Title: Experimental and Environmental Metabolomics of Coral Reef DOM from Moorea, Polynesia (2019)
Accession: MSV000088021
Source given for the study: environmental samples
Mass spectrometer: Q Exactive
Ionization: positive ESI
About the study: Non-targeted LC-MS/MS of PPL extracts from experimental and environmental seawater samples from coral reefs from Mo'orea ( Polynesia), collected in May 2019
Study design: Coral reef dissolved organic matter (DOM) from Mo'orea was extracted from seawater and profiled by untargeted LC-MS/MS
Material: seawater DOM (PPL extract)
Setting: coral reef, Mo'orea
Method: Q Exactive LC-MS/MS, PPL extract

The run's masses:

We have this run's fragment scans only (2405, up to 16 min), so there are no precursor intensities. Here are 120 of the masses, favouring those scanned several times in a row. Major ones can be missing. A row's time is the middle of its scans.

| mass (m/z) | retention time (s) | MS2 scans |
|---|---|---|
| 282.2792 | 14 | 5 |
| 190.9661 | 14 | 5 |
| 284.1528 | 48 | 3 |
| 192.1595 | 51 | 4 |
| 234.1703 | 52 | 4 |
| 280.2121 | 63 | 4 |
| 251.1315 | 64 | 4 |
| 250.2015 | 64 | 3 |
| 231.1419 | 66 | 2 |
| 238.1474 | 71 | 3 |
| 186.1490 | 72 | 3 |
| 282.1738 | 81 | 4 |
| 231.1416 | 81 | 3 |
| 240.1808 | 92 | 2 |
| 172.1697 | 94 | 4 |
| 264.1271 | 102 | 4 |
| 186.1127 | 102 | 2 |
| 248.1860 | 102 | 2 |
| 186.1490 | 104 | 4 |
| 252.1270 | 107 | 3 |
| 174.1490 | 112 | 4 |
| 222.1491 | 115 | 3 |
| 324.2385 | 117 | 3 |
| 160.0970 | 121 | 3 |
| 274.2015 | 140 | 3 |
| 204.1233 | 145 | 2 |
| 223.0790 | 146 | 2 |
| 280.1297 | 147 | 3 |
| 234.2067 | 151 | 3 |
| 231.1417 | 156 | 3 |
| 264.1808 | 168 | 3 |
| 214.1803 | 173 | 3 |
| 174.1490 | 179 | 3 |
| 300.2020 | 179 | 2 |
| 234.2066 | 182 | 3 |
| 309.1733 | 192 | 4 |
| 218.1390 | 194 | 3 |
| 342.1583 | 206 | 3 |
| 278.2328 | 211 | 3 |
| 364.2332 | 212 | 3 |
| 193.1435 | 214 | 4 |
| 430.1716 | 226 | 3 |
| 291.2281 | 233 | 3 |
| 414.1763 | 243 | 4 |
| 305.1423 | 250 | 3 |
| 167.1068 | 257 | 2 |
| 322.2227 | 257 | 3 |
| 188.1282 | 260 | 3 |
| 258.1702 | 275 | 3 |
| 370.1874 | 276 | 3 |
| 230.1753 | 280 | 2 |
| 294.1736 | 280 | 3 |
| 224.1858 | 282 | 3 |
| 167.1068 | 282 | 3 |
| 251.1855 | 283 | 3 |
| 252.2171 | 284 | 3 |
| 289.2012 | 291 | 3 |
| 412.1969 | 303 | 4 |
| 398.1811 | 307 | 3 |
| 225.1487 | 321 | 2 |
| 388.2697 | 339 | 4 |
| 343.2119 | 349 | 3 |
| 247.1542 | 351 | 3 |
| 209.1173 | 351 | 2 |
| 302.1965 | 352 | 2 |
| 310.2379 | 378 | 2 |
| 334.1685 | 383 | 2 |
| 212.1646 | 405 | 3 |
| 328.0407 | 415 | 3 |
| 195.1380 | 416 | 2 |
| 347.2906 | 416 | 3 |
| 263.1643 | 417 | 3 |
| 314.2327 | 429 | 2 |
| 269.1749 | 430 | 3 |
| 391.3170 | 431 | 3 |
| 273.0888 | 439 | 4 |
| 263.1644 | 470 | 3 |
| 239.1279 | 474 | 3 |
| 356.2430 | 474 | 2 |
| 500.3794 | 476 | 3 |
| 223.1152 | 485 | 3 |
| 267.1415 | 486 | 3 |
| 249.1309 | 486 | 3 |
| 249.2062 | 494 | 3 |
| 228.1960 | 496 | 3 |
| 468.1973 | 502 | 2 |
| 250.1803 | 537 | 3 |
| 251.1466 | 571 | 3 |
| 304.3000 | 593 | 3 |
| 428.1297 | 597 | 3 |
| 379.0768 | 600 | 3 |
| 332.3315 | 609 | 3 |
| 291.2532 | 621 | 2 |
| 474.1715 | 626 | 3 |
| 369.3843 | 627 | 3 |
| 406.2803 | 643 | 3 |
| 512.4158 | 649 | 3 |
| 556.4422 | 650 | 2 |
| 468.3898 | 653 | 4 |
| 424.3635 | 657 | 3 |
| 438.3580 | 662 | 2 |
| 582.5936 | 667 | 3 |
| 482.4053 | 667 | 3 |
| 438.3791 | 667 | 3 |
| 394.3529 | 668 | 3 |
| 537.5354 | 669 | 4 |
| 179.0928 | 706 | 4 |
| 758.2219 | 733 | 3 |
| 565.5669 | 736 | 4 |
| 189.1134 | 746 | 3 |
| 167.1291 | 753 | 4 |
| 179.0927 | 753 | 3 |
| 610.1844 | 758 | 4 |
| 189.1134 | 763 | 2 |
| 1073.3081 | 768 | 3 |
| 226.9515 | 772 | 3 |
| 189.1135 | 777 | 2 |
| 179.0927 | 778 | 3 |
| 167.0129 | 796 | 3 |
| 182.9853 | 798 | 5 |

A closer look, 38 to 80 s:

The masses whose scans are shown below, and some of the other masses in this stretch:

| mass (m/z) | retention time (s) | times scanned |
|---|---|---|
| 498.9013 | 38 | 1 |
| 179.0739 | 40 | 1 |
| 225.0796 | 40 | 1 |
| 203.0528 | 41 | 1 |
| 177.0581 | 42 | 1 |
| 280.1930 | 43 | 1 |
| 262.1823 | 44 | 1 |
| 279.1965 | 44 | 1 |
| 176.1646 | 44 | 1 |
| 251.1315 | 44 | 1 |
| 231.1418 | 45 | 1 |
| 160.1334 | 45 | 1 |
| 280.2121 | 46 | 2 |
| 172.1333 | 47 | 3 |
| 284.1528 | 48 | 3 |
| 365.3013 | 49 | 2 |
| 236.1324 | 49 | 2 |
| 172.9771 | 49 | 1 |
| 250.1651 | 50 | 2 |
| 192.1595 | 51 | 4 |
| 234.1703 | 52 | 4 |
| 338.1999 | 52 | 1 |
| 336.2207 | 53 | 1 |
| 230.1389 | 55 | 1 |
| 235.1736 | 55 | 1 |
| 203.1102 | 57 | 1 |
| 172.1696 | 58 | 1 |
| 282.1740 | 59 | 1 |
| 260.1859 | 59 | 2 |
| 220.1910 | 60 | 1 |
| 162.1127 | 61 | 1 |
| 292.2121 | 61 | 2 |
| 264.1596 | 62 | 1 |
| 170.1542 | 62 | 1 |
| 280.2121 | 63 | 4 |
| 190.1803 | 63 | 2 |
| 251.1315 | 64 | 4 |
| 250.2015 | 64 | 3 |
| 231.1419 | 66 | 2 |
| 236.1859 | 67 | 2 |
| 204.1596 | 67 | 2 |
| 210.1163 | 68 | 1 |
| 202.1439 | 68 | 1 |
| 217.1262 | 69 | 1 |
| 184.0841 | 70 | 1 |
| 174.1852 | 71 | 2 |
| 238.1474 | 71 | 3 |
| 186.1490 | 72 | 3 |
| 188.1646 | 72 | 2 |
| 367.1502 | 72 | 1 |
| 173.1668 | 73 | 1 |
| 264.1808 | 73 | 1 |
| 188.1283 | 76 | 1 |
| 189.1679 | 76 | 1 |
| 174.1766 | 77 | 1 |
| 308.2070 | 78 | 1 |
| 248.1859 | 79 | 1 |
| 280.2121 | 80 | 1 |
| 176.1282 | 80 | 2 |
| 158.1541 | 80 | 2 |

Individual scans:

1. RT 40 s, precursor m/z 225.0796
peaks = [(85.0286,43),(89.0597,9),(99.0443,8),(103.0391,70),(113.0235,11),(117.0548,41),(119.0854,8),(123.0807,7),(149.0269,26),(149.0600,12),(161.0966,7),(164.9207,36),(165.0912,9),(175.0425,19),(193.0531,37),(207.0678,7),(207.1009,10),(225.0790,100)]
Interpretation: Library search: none. Tentative formulas, best first: C8H17O5S+, score 0.23. Neutral losses: CH4O to 193.0531. Fragments with one fitting formula: 123.0807 C8H11O+, 119.0854 C9H11+, 117.0548 C5H9O3+, 103.0391 C4H7O3+, 89.0597 C4H9O2+.

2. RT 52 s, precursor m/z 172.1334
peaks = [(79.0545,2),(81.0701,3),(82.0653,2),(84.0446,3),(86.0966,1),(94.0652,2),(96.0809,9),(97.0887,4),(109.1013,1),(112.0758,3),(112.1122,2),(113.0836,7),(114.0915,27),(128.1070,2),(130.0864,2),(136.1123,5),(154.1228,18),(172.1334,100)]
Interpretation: Composition C9H18NO2+; not identified further.
Peak formulas, by exact mass: 172.1334 C9H18NO2+ (precursor); 154.1228 C9H16NO+ (H2O lost); 136.1123 C9H14N+ (2 H2O lost); 130.0864 C6H12NO2+ (C3H6 lost); 128.1070 C7H14NO+ (C2H4O lost); 114.0915 C6H12NO+ (C3H6O lost); 112.1122 C7H14N+ (C2H4O2 lost); 112.0758 C6H10NO+ (C3H8O lost); 109.1013 C8H13+ (CH5NO2 lost); 96.0809 C6H10N+ (C3H8O2 lost); 94.0652 C6H8N+; 86.0966 C5H12N+ (C4H6O2 lost); 84.0446 C4H6NO+ (C5H12O lost); 82.0653 C5H8N+ (C4H10O2 lost); 81.0701 C6H9+ (C3H9NO2 lost); 79.0545 C6H7+

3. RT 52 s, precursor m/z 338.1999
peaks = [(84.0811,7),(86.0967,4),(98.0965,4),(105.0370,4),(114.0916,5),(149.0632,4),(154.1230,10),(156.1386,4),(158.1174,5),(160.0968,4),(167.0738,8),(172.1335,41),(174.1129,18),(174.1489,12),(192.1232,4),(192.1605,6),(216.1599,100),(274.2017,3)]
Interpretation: Ion formula probably C15H32NO5S+.
Peak formulas, by exact mass: 216.1599 C11H22NO3+ (C4H10O2S lost); 192.1605 C9H22NO3+ (C6H10O2S lost); 174.1489 C9H20NO2+ (C6H12O3S lost); 174.1129 C8H16NO3+ (C7H16O2S lost); 172.1335 C9H18NO2+ (C6H14O3S lost); 167.0738 C6H15O3S+ (C9H17NO2 lost); 160.0968 C7H14NO3+ (C8H18O2S lost); 158.1174 C8H16NO2+ (C7H16O3S lost); 154.1230 C9H16NO+; 114.0916 C6H12NO+; 98.0965 C6H12N+; 84.0811 C5H10N+

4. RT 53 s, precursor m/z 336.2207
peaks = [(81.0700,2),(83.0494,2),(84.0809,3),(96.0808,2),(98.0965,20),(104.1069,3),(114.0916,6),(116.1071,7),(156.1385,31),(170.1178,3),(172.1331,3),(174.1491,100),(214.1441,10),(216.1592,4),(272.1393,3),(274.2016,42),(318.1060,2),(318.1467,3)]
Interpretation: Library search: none. Tentative formulas, best first: C16H34NO4S+, score 0.81. If right, neutral C16H33NO4S, [M+H]+. Assuming C16H34NO4S+: peaks explained: 274.2016 C14H28NO4+, 216.1592 C11H22NO3+, 214.1441 C11H20NO3+, 174.1491 C9H20NO2+, 156.1385 C9H18NO+, 116.1071 C6H14NO+, 114.0916 C6H12NO+, 98.0965 C6H12N+.

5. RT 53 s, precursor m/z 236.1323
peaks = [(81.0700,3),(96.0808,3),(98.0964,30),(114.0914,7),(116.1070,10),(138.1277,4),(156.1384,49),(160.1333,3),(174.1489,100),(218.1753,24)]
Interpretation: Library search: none. Tentative formulas, best first: C10H22NO3S+, score 0.40. Fragments with one fitting formula: 174.1489 C9H20NO2+, 156.1384 C9H18NO+, 116.1070 C6H14NO+, 114.0914 C6H12NO+, 98.0964 C6H12N+.

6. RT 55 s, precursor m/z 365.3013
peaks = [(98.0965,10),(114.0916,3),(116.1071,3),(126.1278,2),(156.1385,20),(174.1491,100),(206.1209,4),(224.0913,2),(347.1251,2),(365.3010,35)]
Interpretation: Likely formula C18H40N2O5 ([M+H]+, ion C18H41N2O5+).
Structure candidates for C18H40N2O5 [M+H]+, most likely first: CC(O)CN(CC(C)O)CC(C)OC(C)CN(CC(C)O)CC(C)O 0.42; CC(O)CN(CC(C)O)C(C)COCC(C)N(CC(C)O)CC(C)O (in silico) 0.08; none of these 0.50
Peak formulas, by exact mass: 365.3010 C18H41N2O5+ (precursor); 174.1491 C9H20NO2+ (C9H21NO3 lost); 156.1385 C9H18NO+; 98.0965 C6H12N+

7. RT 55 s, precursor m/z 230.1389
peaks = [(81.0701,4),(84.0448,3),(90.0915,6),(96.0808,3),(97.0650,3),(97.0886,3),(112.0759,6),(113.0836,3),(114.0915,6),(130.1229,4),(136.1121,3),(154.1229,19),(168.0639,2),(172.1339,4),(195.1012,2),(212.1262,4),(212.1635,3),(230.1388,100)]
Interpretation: Composition C11H20NO4+; not identified further.
Peak formulas, by exact mass: 230.1388 C11H20NO4+ (precursor); 195.1012 C11H15O3+ (H2O + NH3 lost); 172.1339 C9H18NO2+ (C2H2O2 lost); 154.1229 C9H16NO+ (C2H4O3 lost); 136.1121 C9H14N+ (C2H6O4 lost); 130.1229 C7H16NO+ (C4H4O3 lost); 114.0915 C6H12NO+ (C5H8O3 lost); 112.0759 C6H10NO+ (C5H10O3 lost); 97.0650 C6H9O+ (C5H11NO3 lost); 96.0808 C6H10N+ (C5H10O4 lost); 90.0915 C4H12NO+ (C7H8O3 lost); 84.0448 C4H6NO+ (C7H14O3 lost); 81.0701 C6H9+ (C5H11NO4 lost)

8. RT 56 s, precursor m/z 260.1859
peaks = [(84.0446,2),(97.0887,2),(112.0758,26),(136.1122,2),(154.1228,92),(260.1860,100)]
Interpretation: Composition C13H26NO4+; not identified further.
Peak formulas, by exact mass: 260.1860 C13H26NO4+ (precursor); 154.1228 C9H16NO+ (C4H10O3 lost); 112.0758 C6H10NO+ (C7H16O3 lost)

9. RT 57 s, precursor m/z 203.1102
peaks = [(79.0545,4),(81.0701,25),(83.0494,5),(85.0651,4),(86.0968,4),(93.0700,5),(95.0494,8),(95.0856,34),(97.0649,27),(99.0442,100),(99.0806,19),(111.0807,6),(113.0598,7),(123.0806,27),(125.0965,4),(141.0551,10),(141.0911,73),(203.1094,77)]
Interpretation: Ion formula probably C10H19O2S+.
Peak formulas, by exact mass: 203.1094 C10H19O2S+ (precursor); 141.0911 C8H13O2+ (C2H6S lost); 123.0806 C8H11O+; 113.0598 C6H9O2+ (C4H10S lost); 111.0807 C7H11O+ (C3H8OS lost); 99.0806 C6H11O+ (C4H8OS lost); 99.0442 C5H7O2+ (C5H12S lost); 97.0649 C6H9O+ (C4H10OS lost); 95.0856 C7H11+ (C3H8O2S lost); 95.0494 C6H7O+; 93.0700 C7H9+; 85.0651 C5H9O+ (C5H10OS lost); 83.0494 C5H7O+ (C5H12OS lost); 81.0701 C6H9+ (C4H10O2S lost); 79.0545 C6H7+

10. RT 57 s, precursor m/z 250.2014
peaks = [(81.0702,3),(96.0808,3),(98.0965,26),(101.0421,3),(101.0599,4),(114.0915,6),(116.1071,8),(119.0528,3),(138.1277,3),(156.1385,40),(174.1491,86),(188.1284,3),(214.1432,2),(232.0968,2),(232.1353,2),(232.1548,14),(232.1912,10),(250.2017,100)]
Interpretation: Composition C12H28NO4+; not identified further.
Peak formulas, by exact mass: 250.2017 C12H28NO4+ (precursor); 232.1912 C12H26NO3+ (H2O lost); 174.1491 C9H20NO2+ (C3H8O2 lost); 156.1385 C9H18NO+; 116.1071 C6H14NO+ (C6H14O3 lost); 114.0915 C6H12NO+; 101.0599 C5H9O2+; 98.0965 C6H12N+

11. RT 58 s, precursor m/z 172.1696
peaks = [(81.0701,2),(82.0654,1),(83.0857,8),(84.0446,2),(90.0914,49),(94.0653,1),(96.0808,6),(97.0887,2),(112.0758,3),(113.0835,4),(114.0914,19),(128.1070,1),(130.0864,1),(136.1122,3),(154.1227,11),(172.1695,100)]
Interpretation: Likely formula C10H21NO ([M+H]+, ion C10H22NO+).
Peak formulas, by exact mass: 172.1695 C10H22NO+ (precursor); 114.0914 C6H12NO+ (C4H10 lost); 90.0914 C4H12NO+ (C6H10 lost); 83.0857 C6H11+ (C4H11NO lost)

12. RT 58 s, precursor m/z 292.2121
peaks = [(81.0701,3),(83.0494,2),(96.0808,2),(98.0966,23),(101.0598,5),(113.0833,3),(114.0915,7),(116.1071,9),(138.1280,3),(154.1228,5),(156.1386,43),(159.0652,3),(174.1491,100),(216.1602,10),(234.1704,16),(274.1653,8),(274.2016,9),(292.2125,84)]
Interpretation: Composition C14H30NO5+; not identified further.
Peak formulas, by exact mass: 292.2125 C14H30NO5+ (precursor); 274.2016 C14H28NO4+ (H2O lost); 234.1704 C11H24NO4+ (C3H6O lost); 216.1602 C11H22NO3+ (C3H8O2 lost); 174.1491 C9H20NO2+ (C5H10O3 lost); 156.1386 C9H18NO+ (C5H12O4 lost); 154.1228 C9H16NO+; 116.1071 C6H14NO+ (C8H16O4 lost); 114.0915 C6H12NO+ (C8H18O4 lost); 101.0598 C5H9O2+ (C9H21NO3 lost); 98.0966 C6H12N+ (C8H18O5 lost)

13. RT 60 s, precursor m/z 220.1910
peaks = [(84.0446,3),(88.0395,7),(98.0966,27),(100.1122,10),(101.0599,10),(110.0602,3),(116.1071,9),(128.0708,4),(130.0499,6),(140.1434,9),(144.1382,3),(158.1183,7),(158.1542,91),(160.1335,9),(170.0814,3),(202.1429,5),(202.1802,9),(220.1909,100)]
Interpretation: Composition C11H26NO3+; not identified further.
Peak formulas, by exact mass: 220.1909 C11H26NO3+ (precursor); 202.1802 C11H24NO2+ (H2O lost); 160.1335 C8H18NO2+ (C3H8O lost); 158.1542 C9H20NO+ (C2H6O2 lost); 158.1183 C8H16NO2+; 140.1434 C9H18N+; 116.1071 C6H14NO+ (C5H12O2 lost); 101.0599 C5H9O2+; 100.1122 C6H14N+ (C5H12O3 lost); 98.0966 C6H12N+; 88.0395 C3H6NO2+

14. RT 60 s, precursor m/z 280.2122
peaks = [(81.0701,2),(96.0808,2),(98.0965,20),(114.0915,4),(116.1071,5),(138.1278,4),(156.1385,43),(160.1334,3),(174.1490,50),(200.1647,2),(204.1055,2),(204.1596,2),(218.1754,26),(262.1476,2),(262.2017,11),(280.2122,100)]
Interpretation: Composition C13H30NO5+; not identified further.
Peak formulas, by exact mass: 280.2122 C13H30NO5+ (precursor); 262.2017 C13H28NO4+ (H2O lost); 218.1754 C11H24NO3+ (C2H6O2 lost); 200.1647 C11H22NO2+; 174.1490 C9H20NO2+ (C4H10O3 lost); 160.1334 C8H18NO2+ (C5H12O3 lost); 138.1278 C9H16N+; 116.1071 C6H14NO+ (C7H16O4 lost); 114.0915 C6H12NO+; 98.0965 C6H12N+; 81.0701 C6H9+

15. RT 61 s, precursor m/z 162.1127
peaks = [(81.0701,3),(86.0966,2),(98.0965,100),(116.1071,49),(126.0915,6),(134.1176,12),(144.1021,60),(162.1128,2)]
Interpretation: Composition C7H16NO3+; not identified further.
Peak formulas, by exact mass: 162.1128 C7H16NO3+ (precursor); 144.1021 C7H14NO2+ (H2O lost); 134.1176 C6H16NO2+ (CO lost); 126.0915 C7H12NO+ (2 H2O lost); 116.1071 C6H14NO+ (CH2O2 lost); 98.0965 C6H12N+ (CH2O2 + H2O lost)

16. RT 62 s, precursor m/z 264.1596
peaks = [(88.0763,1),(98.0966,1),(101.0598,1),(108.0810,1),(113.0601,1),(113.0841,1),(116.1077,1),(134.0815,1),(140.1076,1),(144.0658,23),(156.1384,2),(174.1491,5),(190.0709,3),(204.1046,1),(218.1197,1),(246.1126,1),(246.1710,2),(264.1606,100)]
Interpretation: Composition C15H22NO3+; not identified further.
Peak formulas, by exact mass: 264.1606 C15H22NO3+ (precursor); 156.1384 C9H18NO+ (C6H4O2 lost); 144.0658 C6H10NO3+ (C9H12 lost); 101.0598 C5H9O2+ (C10H13NO lost); 98.0966 C6H12N+ (C9H10O3 lost)

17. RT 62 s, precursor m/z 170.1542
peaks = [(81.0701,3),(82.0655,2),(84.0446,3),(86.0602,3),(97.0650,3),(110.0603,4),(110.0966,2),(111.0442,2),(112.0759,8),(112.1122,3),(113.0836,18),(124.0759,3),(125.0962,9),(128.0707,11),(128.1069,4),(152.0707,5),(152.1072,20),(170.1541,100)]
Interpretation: Likely formula C10H19NO ([M+H]+, ion C10H20NO+).
Peak formulas, by exact mass: 170.1541 C10H20NO+ (precursor); 128.1069 C7H14NO+ (C3H6 lost); 125.0962 C8H13O+ (C2H7N lost); 112.1122 C7H14N+ (C3H6O lost); 112.0759 C6H10NO+ (C4H10 lost); 110.0966 C7H12N+ (C3H8O lost); 97.0650 C6H9O+ (C4H11N lost); 86.0602 C4H8NO+ (C6H12 lost); 84.0446 C4H6NO+ (C6H14 lost); 82.0655 C5H8N+ (C5H12O lost); 81.0701 C6H9+ (C4H11NO lost)

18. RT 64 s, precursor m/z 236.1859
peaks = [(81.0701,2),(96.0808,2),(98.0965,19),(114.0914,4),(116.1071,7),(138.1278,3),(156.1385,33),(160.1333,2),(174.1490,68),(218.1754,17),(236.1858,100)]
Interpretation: Likely formula C11H25NO4 ([M+H]+, ion C11H26NO4+).
Structure candidates for C11H25NO4 [M+H]+, most likely first: CC(O)CN(CC(C)O)CC(C)OCCO 0.38; none of these 0.62
Peak formulas, by exact mass: 236.1858 C11H26NO4+ (precursor); 218.1754 C11H24NO3+ (H2O lost); 174.1490 C9H20NO2+ (C2H6O2 lost); 156.1385 C9H18NO+; 138.1278 C9H16N+; 116.1071 C6H14NO+ (C5H12O3 lost); 114.0914 C6H12NO+; 98.0965 C6H12N+

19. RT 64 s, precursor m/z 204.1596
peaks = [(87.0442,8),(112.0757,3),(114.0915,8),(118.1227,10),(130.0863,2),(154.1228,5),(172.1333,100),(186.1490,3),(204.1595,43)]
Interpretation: Composition C10H22NO3+; not identified further.
Peak formulas, by exact mass: 204.1595 C10H22NO3+ (precursor); 172.1333 C9H18NO2+ (CH4O lost); 154.1228 C9H16NO+; 118.1227 C6H16NO+ (C4H6O2 lost); 114.0915 C6H12NO+ (C4H10O2 lost); 87.0442 C4H7O2+ (C6H15NO lost)

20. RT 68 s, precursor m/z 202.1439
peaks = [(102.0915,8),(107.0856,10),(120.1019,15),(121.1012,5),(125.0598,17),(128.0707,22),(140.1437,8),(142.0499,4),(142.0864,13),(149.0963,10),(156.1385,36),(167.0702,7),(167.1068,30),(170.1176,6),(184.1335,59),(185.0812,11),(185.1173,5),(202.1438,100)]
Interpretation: Likely formula C10H19NO3 ([M+H]+, ion C10H20NO3+).
Peak formulas, by exact mass: 202.1438 C10H20NO3+ (precursor); 185.1173 C10H17O3+ (NH3 lost); 184.1335 C10H18NO2+ (H2O lost); 170.1176 C9H16NO2+ (CH4O lost); 167.1068 C10H15O2+ (H2O + NH3 lost); 156.1385 C9H18NO+ (CH2O2 lost); 149.0963 C10H13O+ (2 H2O + NH3 lost); 142.0864 C7H12NO2+ (C3H8O lost); 140.1437 C9H18N+ (CH2O3 lost); 128.0707 C6H10NO2+ (C4H10O lost); 125.0598 C7H9O2+; 121.1012 C9H13+; 120.1019 C5H14NO2+ (C5H6O lost); 107.0856 C8H11+; 102.0915 C5H12NO+ (C5H8O2 lost)

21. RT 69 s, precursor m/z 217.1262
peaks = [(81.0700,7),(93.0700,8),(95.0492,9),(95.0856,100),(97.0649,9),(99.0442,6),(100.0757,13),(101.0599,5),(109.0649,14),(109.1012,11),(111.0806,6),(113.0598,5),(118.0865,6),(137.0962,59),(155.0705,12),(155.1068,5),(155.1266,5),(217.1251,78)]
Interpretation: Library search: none. Formula: undetermined. Fragments with one fitting formula: 155.1068 C9H15O2+, 118.0865 C5H12NO2+, 113.0598 C6H9O2+, 111.0806 C7H11O+, 109.1012 C8H13+, 101.0599 C5H9O2+, 99.0442 C5H7O2+, 97.0649 C6H9O+, 95.0856 C7H11+, 81.0700 C6H9+.

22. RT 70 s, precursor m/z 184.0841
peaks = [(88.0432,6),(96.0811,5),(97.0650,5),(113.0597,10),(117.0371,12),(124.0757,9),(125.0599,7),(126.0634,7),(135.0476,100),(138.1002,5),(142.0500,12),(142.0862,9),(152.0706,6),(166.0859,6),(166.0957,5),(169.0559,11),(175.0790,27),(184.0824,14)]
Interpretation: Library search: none. Formula: undetermined. Fragments with one fitting formula: 152.0706 C8H10NO2+, 142.0862 C7H12NO2+, 142.0500 C6H8NO3+, 125.0599 C7H9O2+, 124.0757 C7H10NO+, 113.0597 C6H9O2+.

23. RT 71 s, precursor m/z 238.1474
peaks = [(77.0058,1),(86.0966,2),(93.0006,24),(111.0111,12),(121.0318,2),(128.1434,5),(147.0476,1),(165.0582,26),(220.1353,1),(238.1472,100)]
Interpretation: Reads as calcium adduct ion (CaC12H24NO+).

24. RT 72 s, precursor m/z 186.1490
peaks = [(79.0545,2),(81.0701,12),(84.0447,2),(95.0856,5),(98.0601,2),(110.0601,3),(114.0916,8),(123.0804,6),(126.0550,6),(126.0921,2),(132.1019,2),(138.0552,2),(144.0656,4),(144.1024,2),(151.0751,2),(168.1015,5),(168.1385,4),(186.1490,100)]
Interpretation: Composition C10H20NO2+; not identified further.
Peak formulas, by exact mass: 186.1490 C10H20NO2+ (precursor); 168.1385 C10H18NO+ (H2O lost); 144.1024 C7H14NO2+ (C3H6 lost); 132.1019 C6H14NO2+ (C4H6 lost); 126.0921 C7H12NO+ (C3H8O lost); 123.0804 C8H11O+; 114.0916 C6H12NO+ (C4H8O lost); 98.0601 C5H8NO+ (C5H12O lost); 95.0856 C7H11+ (C3H9NO2 lost); 84.0447 C4H6NO+ (C6H14O lost); 81.0701 C6H9+ (C4H11NO2 lost); 79.0545 C6H7+

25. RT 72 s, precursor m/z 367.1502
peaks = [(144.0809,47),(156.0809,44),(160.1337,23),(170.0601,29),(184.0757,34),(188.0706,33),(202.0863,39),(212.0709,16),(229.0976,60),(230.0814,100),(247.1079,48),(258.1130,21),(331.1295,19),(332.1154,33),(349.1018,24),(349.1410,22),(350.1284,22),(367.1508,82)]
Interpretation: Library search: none. Tentative formulas, best first: C17H23N2O7+, score 0.82. If right, neutral C17H22N2O7, [M+H]+. Assuming C17H23N2O7+: assigned ions: 331.1295 C17H19N2O5+, 258.1130 C15H16NO3+, 247.1079 C13H15N2O3+, 230.0814 C13H12NO3+, 229.0976 C13H13N2O2+, 202.0863 C12H12NO2+, 188.0706 C11H10NO2+, 184.0757 C12H10NO+, 170.0601 C11H8NO+, 160.1337 C8H18NO2+, 156.0809 C11H10N+, 144.0809 C10H10N+. Neutral losses: 2 H2O to 331.1295.

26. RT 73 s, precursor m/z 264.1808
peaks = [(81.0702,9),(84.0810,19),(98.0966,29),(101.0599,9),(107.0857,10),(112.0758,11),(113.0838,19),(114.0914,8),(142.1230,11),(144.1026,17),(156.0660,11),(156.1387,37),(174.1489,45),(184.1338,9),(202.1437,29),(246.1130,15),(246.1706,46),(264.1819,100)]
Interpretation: Composition C12H26NO5+; not identified further.
Peak formulas, by exact mass: 264.1819 C12H26NO5+ (precursor); 246.1706 C12H24NO4+ (H2O lost); 202.1437 C10H20NO3+ (C2H6O2 lost); 184.1338 C10H18NO2+; 174.1489 C9H20NO2+ (C3H6O3 lost); 156.1387 C9H18NO+ (C3H8O4 lost); 144.1026 C7H14NO2+ (C5H12O3 lost); 142.1230 C8H16NO+ (C4H10O4 lost); 114.0914 C6H12NO+ (C6H14O4 lost); 112.0758 C6H10NO+; 107.0857 C8H11+; 101.0599 C5H9O2+ (C7H17NO3 lost); 98.0966 C6H12N+ (C6H14O5 lost); 84.0810 C5H10N+ (C7H16O5 lost); 81.0702 C6H9+

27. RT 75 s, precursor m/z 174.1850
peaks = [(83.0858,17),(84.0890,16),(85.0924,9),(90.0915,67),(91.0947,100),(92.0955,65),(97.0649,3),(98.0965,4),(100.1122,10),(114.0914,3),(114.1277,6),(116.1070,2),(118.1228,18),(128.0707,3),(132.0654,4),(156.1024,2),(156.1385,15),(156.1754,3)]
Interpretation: Ion formula probably C10H24NO+. A better scan would help confirm this.

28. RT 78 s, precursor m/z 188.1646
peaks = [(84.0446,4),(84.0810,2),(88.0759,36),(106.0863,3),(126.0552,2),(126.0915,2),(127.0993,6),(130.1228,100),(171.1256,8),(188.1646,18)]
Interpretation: Likely formula C10H21NO2 ([M+H]+, ion C10H22NO2+).
Peak formulas, by exact mass: 188.1646 C10H22NO2+ (precursor); 130.1228 C7H16NO+ (C3H6O lost); 88.0759 C4H10NO+ (C6H12O lost)

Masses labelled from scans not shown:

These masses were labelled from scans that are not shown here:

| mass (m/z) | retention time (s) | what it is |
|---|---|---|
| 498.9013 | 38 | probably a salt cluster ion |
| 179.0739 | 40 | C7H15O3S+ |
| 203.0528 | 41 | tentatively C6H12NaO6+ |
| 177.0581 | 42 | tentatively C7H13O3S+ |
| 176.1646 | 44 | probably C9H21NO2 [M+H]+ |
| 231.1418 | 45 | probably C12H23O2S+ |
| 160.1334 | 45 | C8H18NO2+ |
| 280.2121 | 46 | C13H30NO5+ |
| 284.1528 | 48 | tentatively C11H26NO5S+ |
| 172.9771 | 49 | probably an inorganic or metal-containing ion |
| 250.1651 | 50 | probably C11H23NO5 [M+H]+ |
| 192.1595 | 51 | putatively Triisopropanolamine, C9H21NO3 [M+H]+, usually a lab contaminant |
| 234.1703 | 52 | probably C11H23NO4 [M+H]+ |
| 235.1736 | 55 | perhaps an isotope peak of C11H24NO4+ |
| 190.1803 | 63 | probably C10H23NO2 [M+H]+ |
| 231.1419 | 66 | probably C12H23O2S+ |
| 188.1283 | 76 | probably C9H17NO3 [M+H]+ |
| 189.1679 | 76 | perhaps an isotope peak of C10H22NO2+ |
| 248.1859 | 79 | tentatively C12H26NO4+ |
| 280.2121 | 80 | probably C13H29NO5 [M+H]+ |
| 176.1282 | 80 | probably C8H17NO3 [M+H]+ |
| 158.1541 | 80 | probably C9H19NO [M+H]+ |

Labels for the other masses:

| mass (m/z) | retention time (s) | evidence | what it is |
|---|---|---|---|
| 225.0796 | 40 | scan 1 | unknown |
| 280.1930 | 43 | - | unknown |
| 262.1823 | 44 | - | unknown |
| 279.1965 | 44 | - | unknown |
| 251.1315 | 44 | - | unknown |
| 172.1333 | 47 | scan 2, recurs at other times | C9H18NO2+ (perhaps background, or a peak's tail) |
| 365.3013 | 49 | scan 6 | probably C18H40N2O5 [M+H]+ |
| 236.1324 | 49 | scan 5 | unknown |
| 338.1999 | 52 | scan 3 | tentatively C15H32NO5S+ |
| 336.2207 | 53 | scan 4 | unknown |
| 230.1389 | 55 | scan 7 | C11H20NO4+ |
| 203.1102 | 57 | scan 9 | tentatively C10H19O2S+ |
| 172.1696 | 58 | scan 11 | probably C10H21NO [M+H]+ |
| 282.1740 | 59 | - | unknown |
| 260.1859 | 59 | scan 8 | C13H26NO4+ |
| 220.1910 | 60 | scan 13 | C11H26NO3+ |
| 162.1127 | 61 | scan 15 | C7H16NO3+ |
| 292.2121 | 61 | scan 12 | C14H30NO5+ |
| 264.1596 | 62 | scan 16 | C15H22NO3+ |
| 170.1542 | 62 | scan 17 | probably C10H19NO [M+H]+ |
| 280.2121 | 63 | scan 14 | C13H30NO5+ |
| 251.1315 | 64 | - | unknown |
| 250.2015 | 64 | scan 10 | C12H28NO4+ |
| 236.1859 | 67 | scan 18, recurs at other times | probably C11H25NO4 [M+H]+ (perhaps background, or a peak's tail) |
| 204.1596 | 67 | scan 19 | C10H22NO3+ |
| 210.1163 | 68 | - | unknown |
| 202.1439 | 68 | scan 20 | probably C10H19NO3 [M+H]+ |
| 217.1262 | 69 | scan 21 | unknown |
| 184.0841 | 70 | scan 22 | unknown |
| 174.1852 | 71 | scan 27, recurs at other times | tentatively C10H24NO+ (perhaps background, or a peak's tail) |
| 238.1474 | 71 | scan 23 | probably a calcium adduct ion |
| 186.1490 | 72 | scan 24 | C10H20NO2+ |
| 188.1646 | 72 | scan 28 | probably C10H21NO2 [M+H]+ |
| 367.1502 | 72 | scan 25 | unknown |
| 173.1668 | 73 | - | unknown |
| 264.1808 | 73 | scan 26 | C12H26NO5+ |
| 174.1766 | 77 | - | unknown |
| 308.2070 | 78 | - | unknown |